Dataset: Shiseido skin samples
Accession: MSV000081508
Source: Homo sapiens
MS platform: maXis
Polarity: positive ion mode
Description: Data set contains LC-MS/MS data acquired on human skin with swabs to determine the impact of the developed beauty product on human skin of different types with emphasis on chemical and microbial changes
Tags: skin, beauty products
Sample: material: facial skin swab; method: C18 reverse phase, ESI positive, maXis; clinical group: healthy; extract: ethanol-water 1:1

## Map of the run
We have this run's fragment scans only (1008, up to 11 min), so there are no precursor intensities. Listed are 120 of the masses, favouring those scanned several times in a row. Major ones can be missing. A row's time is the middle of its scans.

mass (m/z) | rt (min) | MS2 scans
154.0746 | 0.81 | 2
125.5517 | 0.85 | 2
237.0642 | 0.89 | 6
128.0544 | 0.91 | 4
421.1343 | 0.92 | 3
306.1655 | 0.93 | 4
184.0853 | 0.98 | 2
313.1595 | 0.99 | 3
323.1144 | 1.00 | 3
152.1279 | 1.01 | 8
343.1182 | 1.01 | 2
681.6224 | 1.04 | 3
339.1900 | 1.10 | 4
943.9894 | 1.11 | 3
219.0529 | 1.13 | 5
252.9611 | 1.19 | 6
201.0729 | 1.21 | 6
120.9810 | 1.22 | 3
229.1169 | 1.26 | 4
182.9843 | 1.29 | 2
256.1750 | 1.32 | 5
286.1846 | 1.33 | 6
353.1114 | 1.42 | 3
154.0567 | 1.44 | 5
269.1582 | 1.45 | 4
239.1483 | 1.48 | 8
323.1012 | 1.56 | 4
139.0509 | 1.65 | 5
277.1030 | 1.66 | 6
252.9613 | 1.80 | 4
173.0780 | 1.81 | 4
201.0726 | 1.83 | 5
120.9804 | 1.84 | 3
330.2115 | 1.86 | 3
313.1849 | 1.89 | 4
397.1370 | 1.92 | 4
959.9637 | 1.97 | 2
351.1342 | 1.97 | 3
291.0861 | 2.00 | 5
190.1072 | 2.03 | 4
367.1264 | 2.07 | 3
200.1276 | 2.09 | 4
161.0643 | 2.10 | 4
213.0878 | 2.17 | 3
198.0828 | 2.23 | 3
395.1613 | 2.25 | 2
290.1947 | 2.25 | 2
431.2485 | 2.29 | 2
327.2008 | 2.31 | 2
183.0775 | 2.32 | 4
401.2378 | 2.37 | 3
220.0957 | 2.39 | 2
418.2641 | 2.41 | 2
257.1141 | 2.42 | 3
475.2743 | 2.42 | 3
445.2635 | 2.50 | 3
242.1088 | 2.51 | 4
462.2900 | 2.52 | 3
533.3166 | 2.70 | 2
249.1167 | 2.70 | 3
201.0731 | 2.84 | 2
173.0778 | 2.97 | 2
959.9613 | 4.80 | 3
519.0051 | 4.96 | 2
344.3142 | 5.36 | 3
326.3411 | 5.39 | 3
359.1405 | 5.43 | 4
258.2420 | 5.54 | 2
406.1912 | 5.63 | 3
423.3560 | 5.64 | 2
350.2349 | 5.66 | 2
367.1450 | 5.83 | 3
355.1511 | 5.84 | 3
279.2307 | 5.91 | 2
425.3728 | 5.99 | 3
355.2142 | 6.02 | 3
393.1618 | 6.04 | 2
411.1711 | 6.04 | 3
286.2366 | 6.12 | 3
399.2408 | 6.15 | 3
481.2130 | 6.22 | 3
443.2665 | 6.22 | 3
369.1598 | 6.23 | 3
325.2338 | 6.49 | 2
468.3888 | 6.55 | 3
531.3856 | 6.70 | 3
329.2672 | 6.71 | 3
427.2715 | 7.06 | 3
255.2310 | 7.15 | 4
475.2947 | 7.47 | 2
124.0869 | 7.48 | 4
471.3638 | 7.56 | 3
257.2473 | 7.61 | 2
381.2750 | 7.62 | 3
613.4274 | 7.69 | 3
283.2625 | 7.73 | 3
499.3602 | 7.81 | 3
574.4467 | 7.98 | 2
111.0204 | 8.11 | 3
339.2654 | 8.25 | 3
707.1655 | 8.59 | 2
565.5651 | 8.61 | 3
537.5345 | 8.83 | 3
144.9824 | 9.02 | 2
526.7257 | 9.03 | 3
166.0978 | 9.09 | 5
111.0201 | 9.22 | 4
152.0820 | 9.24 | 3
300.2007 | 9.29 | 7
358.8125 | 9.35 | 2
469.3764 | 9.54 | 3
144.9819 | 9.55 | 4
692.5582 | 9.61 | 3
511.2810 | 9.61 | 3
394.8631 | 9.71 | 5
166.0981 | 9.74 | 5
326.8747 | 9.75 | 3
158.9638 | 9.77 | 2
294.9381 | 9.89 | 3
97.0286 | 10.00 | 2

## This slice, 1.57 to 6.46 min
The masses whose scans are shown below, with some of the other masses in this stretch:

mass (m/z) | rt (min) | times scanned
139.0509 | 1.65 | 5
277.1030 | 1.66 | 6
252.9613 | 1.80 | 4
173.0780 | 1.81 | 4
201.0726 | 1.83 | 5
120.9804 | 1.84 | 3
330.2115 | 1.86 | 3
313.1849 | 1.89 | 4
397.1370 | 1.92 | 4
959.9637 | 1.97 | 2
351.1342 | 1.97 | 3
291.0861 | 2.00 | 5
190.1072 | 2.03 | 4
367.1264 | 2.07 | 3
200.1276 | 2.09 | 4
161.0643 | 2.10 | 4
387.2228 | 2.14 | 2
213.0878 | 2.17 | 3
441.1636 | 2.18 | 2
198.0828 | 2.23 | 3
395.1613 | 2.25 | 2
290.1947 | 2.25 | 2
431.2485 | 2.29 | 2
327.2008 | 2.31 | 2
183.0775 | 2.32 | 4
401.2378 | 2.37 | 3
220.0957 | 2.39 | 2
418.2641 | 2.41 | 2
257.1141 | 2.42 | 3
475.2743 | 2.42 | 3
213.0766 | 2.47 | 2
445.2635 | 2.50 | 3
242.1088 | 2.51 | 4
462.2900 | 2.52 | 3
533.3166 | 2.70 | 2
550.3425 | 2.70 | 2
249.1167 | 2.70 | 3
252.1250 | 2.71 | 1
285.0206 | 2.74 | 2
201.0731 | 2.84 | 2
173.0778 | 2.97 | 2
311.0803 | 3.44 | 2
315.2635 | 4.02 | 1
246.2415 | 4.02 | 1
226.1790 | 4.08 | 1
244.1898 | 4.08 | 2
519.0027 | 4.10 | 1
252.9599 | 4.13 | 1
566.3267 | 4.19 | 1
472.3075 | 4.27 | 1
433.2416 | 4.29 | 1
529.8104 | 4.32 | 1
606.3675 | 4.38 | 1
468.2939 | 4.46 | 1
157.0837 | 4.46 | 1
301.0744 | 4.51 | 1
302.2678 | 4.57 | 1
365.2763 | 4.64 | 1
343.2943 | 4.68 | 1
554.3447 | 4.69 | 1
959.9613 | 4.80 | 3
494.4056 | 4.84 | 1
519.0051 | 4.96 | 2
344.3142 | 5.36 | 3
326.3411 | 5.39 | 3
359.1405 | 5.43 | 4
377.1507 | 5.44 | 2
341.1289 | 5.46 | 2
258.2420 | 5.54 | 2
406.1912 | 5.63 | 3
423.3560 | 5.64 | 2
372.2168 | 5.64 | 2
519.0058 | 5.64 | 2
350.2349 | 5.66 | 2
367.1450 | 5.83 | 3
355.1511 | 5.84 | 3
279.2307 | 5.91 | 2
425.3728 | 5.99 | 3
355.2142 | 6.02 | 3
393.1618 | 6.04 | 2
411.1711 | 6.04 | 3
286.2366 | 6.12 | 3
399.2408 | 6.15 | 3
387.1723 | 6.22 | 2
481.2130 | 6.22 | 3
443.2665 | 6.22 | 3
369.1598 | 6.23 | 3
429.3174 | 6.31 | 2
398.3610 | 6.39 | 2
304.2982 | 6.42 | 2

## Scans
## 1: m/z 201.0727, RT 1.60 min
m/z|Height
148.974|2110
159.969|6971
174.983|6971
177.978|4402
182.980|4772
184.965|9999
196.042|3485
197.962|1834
Likely inorganic or metal-containing ion. A better scan would help confirm this.

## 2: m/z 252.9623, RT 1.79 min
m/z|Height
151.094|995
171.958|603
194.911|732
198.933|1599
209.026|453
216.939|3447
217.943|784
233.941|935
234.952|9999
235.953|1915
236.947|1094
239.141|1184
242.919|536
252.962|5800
Likely inorganic or metal-containing ion.

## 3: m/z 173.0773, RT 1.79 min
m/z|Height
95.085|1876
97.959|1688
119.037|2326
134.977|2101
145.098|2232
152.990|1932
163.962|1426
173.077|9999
Best ion formula, uncertain: C6H14NaO4+. Another ion of the same compound would help confirm this.

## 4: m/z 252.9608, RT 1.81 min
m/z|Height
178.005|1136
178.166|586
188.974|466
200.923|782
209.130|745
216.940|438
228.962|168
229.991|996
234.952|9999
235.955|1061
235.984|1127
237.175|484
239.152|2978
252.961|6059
Likely inorganic or metal-containing ion. A better scan would help confirm this.

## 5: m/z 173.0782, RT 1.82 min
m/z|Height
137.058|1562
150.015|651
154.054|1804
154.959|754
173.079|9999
Best ion formula, uncertain: C6H14NaO4+. Another ion of the same compound would help confirm this.

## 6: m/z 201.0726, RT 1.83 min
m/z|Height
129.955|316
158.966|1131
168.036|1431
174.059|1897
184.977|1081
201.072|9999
Likely inorganic or metal-containing ion. A better scan would help confirm this.

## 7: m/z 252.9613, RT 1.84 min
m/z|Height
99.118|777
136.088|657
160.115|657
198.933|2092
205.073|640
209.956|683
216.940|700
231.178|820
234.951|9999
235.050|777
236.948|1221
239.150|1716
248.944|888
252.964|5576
Likely inorganic or metal-containing ion. A better scan would help confirm this.

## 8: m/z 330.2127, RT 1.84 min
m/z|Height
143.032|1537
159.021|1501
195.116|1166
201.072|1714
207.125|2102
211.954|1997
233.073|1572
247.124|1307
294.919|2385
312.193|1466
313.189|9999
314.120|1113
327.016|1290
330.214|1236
Best ion formula, uncertain: C13H32NO8+. Another ion of the same compound would help confirm this. Some main peaks are unassigned, so the spectrum may be mixed.

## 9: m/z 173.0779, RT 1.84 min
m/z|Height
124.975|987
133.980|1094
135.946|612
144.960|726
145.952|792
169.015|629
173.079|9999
Best ion formula, uncertain: C6H14NaO4+. Another ion of the same compound would help confirm this.

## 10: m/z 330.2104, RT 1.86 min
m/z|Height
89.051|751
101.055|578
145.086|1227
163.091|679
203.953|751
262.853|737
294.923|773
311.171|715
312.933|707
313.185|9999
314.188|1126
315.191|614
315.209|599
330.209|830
Best ion formula, uncertain: C13H32NO8+. Another ion of the same compound would help confirm this.
Fragment ions: 330.209 C13H32NO8+ (precursor) | 313.185 C13H29O8+ (loss of NH3) | 145.086 C7H13O3+

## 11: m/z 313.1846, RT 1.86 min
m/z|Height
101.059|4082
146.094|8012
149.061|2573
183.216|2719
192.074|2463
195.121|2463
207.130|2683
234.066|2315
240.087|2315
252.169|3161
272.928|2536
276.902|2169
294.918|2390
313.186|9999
Ion formula C13H29O8+; adduct and structure open. A better scan would help confirm this.

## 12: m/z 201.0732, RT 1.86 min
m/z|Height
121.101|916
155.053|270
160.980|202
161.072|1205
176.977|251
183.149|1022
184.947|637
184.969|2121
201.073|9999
Likely inorganic or metal-containing ion. A better scan would help confirm this.

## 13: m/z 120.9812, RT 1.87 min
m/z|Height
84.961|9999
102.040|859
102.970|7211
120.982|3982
Likely inorganic or metal-containing ion. A better scan would help confirm this.

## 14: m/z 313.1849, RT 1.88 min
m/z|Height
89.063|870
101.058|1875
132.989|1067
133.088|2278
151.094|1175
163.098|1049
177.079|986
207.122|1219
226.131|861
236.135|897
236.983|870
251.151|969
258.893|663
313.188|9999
Ion formula C13H29O8+; adduct and structure open. A better scan would help confirm this.

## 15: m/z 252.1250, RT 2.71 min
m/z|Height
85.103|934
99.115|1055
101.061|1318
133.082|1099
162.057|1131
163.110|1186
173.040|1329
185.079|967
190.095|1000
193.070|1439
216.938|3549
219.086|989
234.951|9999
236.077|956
Fragments with one fitting formula: 99.115 C7H15+, 85.103 C6H13+.

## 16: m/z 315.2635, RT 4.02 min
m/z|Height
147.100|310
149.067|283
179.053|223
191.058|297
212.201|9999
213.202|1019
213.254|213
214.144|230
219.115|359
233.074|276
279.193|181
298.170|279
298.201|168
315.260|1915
Ion formula C17H35N2O3+; adduct and structure open. A better scan would help confirm this.
Structure candidates for C17H34N2O3 [M+H]+, most likely first: 2-[3-(decanoylamino)propyl-dimethylazaniumyl]acetate, CCCCCCCCCC(=O)NCCC[N+](C)(C)CC(=O)[O-] 0.48 | not listed 0.52
Fragment ions: 212.201 C13H26NO+

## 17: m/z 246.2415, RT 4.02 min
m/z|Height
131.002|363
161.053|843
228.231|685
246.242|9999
Best ion formula, uncertain: C14H32NO2+. A better scan would help confirm this.

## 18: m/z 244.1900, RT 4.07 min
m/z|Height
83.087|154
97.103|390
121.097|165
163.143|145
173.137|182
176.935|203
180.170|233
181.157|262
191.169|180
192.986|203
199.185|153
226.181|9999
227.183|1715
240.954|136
Ion formula C13H26NO3+; adduct and structure open. A better scan would help confirm this.
Fragment ions: 226.181 C13H24NO2+ (loss of H2O)

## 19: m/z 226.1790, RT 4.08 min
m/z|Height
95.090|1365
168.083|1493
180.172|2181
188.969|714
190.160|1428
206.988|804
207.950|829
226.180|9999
Best ion formula, uncertain: C13H24NO2+. Another ion of the same compound would help confirm this.

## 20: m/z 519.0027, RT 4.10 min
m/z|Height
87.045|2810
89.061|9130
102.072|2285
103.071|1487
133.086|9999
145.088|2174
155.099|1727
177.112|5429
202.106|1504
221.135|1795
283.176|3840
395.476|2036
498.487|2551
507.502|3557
Fragments with one fitting formula: 89.061 C4H9O2+, 87.045 C4H7O2+. Often a marker: 89.061 (polyethylene glycol unit); isomers are possible.

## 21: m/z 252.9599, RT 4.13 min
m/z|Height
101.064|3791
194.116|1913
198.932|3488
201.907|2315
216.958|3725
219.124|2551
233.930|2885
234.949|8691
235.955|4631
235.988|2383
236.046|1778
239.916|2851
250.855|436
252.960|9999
Likely inorganic or metal-containing ion. A better scan would help confirm this.

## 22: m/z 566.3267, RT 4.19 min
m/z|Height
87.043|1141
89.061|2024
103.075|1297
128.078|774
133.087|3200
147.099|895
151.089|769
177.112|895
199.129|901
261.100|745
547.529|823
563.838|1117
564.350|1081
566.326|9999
Fragments with one fitting formula: 89.061 C4H9O2+, 87.043 C4H7O2+. Often a marker: 89.061 (polyethylene glycol unit); isomers are possible.

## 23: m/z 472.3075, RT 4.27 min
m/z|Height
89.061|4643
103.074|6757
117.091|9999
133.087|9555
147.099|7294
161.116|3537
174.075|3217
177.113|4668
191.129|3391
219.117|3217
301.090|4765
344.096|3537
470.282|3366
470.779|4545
Best ion formula, uncertain: C21H46NO10+. The call may need more than this one scan.

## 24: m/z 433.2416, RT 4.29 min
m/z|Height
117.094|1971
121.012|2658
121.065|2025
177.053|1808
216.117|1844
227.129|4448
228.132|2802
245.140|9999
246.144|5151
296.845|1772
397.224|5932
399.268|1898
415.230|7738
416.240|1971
Best ion formula, uncertain: C21H37O9+.
Fragment ions: 415.230 C21H35O8+ (loss of H2O) | 397.224 C21H33O7+ (loss of 2 H2O) | 245.140 C12H21O5+ | 227.129 C12H19O4+ | 177.053 C10H9O3+ | 121.065 C8H9O+ | 121.012 C3H5O5+

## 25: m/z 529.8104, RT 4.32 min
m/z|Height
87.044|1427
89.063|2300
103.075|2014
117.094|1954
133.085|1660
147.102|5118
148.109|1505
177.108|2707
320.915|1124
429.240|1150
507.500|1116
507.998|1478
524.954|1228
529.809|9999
Fragments with one fitting formula: 87.044 C4H7O2+.

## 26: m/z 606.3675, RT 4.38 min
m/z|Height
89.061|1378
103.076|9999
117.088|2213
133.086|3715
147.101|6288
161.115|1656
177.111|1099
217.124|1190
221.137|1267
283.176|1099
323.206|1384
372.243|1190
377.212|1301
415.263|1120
Fragments with one fitting formula: 89.061 C4H9O2+.

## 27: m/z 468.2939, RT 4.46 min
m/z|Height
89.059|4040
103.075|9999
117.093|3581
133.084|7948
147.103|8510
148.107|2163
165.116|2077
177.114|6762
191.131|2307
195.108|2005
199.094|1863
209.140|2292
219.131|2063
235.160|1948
Fragments with one fitting formula: 89.059 C4H9O2+. Often a marker: 89.059 (polyethylene glycol unit); isomers are possible.

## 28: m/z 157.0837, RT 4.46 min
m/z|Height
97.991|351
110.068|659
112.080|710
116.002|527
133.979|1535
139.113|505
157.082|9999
Best ion formula, uncertain: C6H14NaO3+. A better scan would help confirm this.

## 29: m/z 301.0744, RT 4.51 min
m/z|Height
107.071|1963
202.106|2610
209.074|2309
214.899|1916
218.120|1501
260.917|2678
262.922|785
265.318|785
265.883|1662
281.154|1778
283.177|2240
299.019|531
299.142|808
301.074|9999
Best ion formula, uncertain: C18H15NaOP+. Another ion of the same compound would help confirm this. Some main peaks are unassigned, so the spectrum may be mixed.

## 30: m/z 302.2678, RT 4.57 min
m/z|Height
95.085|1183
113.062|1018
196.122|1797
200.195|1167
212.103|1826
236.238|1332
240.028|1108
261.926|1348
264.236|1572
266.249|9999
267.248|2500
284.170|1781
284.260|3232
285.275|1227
Best ion formula, uncertain: C17H36NO3+.
Fragment ions: 284.260 C17H34NO2+ (loss of H2O) | 266.249 C17H32NO+ (loss of 2 H2O) | 236.238 C16H30N+ | 95.085 C7H11+

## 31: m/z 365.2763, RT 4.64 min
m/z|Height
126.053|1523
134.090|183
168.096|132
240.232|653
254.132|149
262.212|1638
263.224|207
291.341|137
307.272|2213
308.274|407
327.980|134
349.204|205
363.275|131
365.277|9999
Likely Lauramidopropyl betaine, CCCCCCCCCCCC(=O)NCCC[N+](C)(C)CC(=O)[O-] or a close isomer (C19H38N2O3, [M+Na]+). Likely class: Carboxylic acids and derivatives.
Fragment ions: 262.212 C15H29NNaO+ | 240.232 C15H30NO+ | 126.053 C4H9NNaO2+

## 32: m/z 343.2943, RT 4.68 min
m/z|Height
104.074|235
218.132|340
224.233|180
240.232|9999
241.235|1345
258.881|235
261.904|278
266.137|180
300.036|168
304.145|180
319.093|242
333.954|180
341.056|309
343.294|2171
Comes out with scan 31, and the two masses fit one molecule, C19H38N2O3, as [M+Na]+ there and [M+H]+ here. So this ion is probably C19H39N2O3+.
Fragment ions: 343.294 C19H39N2O3+ (precursor) | 240.232 C15H30NO+

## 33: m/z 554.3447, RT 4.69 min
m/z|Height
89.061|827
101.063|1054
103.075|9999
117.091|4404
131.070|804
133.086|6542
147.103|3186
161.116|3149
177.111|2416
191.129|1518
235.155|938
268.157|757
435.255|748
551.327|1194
Fragments with one fitting formula: 89.061 C4H9O2+. Tentative formulas, best first: C26H53NO9P+ 0.23.

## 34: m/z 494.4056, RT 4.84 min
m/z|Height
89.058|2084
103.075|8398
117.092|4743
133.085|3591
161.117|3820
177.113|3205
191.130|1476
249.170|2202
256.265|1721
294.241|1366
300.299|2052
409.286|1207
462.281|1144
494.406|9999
Best ion formula, uncertain: C26H56NO7+. The call may need more than this one scan.
Fragment ions: 494.406 C26H56NO7+ (precursor) | 256.265 C16H34NO+ | 249.170 C12H25O5+ | 191.130 C9H19O4+ | 161.117 C8H17O3+ | 117.092 C6H13O2+ | 103.075 C5H11O2+

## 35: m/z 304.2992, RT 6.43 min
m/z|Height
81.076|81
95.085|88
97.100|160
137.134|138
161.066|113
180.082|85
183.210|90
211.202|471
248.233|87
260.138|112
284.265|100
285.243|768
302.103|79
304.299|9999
Fragments with one fitting formula: 137.134 C10H17+, 97.100 C7H13+.

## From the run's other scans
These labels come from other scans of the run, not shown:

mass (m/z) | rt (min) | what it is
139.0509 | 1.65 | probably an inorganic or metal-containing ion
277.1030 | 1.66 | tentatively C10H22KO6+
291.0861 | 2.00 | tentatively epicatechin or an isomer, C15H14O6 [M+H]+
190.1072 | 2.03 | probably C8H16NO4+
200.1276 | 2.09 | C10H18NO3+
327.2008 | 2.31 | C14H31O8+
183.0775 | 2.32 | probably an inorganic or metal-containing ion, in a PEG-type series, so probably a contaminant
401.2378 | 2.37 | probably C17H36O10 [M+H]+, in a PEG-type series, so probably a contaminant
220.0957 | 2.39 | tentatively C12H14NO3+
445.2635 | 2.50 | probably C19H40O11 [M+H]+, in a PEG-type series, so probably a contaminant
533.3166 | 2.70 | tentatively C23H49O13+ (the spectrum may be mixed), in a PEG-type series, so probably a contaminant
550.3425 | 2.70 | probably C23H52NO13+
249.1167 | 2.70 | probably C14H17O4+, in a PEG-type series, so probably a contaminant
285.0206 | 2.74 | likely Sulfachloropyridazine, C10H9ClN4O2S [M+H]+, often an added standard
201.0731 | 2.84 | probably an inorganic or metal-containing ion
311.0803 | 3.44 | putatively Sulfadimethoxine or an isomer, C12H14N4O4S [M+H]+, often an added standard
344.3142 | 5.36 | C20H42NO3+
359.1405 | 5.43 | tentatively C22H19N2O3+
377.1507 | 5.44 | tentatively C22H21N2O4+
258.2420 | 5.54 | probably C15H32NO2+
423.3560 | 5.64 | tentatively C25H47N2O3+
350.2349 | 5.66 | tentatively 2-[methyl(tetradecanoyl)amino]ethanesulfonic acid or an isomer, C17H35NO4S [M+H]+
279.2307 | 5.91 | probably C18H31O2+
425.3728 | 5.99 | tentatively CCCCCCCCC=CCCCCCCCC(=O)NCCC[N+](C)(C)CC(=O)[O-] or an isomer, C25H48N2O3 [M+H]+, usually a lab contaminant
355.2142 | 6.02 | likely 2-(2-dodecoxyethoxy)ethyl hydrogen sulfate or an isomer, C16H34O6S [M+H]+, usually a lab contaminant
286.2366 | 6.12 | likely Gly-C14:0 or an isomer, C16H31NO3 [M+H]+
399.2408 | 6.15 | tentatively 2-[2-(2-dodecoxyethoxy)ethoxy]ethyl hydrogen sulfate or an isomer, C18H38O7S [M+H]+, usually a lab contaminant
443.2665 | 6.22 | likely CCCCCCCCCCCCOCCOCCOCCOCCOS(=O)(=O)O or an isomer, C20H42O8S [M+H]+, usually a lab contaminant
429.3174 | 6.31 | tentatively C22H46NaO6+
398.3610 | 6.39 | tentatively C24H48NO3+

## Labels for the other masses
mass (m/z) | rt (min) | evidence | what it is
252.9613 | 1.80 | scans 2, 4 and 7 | probably an inorganic or metal-containing ion
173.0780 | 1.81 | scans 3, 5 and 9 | tentatively C6H14NaO4+
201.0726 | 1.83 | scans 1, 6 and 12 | probably an inorganic or metal-containing ion
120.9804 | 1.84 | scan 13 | probably an inorganic or metal-containing ion
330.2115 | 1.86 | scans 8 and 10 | tentatively C13H32NO8+ (the spectrum may be mixed)
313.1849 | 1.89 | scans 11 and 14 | probably C13H29O8+, in a PEG-type series, so probably a contaminant
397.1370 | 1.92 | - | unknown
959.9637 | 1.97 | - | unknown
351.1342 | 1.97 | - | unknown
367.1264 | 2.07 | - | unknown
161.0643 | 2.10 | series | probably an ethoxylated polymer, one of a series 44.026 Da apart in neutral mass
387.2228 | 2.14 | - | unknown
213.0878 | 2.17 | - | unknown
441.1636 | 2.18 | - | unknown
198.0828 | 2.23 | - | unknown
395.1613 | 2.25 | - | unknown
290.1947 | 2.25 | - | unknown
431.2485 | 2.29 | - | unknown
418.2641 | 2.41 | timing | probably [M+NH4]+ of the molecule that gives 401.2378 (C17H36O10), in a PEG-type series, so probably a contaminant
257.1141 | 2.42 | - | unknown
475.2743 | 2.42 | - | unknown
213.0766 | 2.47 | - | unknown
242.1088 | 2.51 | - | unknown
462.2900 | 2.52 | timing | probably [M+NH4]+ of the molecule that gives 445.2635 (C19H40O11), in a PEG-type series, so probably a contaminant
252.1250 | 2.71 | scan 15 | unknown
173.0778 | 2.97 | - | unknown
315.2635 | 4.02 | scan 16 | probably C17H35N2O3+
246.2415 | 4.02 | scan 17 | tentatively C14H32NO2+
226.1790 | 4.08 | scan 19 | tentatively C13H24NO2+
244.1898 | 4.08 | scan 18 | probably C13H26NO3+
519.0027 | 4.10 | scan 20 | unknown
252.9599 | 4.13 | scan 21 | probably an inorganic or metal-containing ion
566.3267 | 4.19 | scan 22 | unknown
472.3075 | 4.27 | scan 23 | tentatively C21H46NO10+
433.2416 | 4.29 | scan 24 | tentatively C21H37O9+
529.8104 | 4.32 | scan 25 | unknown
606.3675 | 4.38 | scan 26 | unknown
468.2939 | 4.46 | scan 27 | unknown
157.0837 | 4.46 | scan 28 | tentatively C6H14NaO3+
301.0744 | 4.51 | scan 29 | tentatively C18H15NaOP+ (the spectrum may be mixed)
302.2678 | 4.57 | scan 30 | tentatively C17H36NO3+
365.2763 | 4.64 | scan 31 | likely Lauramidopropyl betaine or an isomer, C19H38N2O3 [M+Na]+, usually a lab contaminant
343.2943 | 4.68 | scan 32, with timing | probably [M+H]+ of the molecule that gives 365.2763 (likely Lauramidopropyl betaine or an isomer), usually a lab contaminant
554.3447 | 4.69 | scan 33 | unknown
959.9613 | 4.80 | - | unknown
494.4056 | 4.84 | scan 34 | tentatively C26H56NO7+
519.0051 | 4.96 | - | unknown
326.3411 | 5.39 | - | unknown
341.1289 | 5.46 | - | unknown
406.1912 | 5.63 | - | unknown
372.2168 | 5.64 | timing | probably [M+Na]+ of the molecule that gives 350.2349 (C17H35NO4S)
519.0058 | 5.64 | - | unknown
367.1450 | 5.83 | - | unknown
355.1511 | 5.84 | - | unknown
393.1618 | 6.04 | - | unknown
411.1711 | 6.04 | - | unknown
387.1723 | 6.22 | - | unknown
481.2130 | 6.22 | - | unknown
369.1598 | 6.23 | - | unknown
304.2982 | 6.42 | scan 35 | unknown

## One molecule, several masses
- At 2.37 min, 2 masses probably come from one molecule, C17H36O10, in a PEG-type series, so probably a contaminant: 401.2378 [M+H]+ and 418.2641 [M+NH4]+.
- At 2.50 min, 2 masses probably come from one molecule, C19H40O11, in a PEG-type series, so probably a contaminant: 445.2635 [M+H]+ and 462.2900 [M+NH4]+.
- At 4.64 min, 2 masses probably come from one molecule, likely Lauramidopropyl betaine or an isomer (C19H38N2O3), usually a lab contaminant: 365.2763 [M+Na]+ and 343.2943 [M+H]+.
- At 5.66 min, 2 masses probably come from one molecule, tentatively 2-[methyl(tetradecanoyl)amino]ethanesulfonic acid or an isomer (C17H35NO4S): 350.2349 [M+H]+ and 372.2168 [M+Na]+.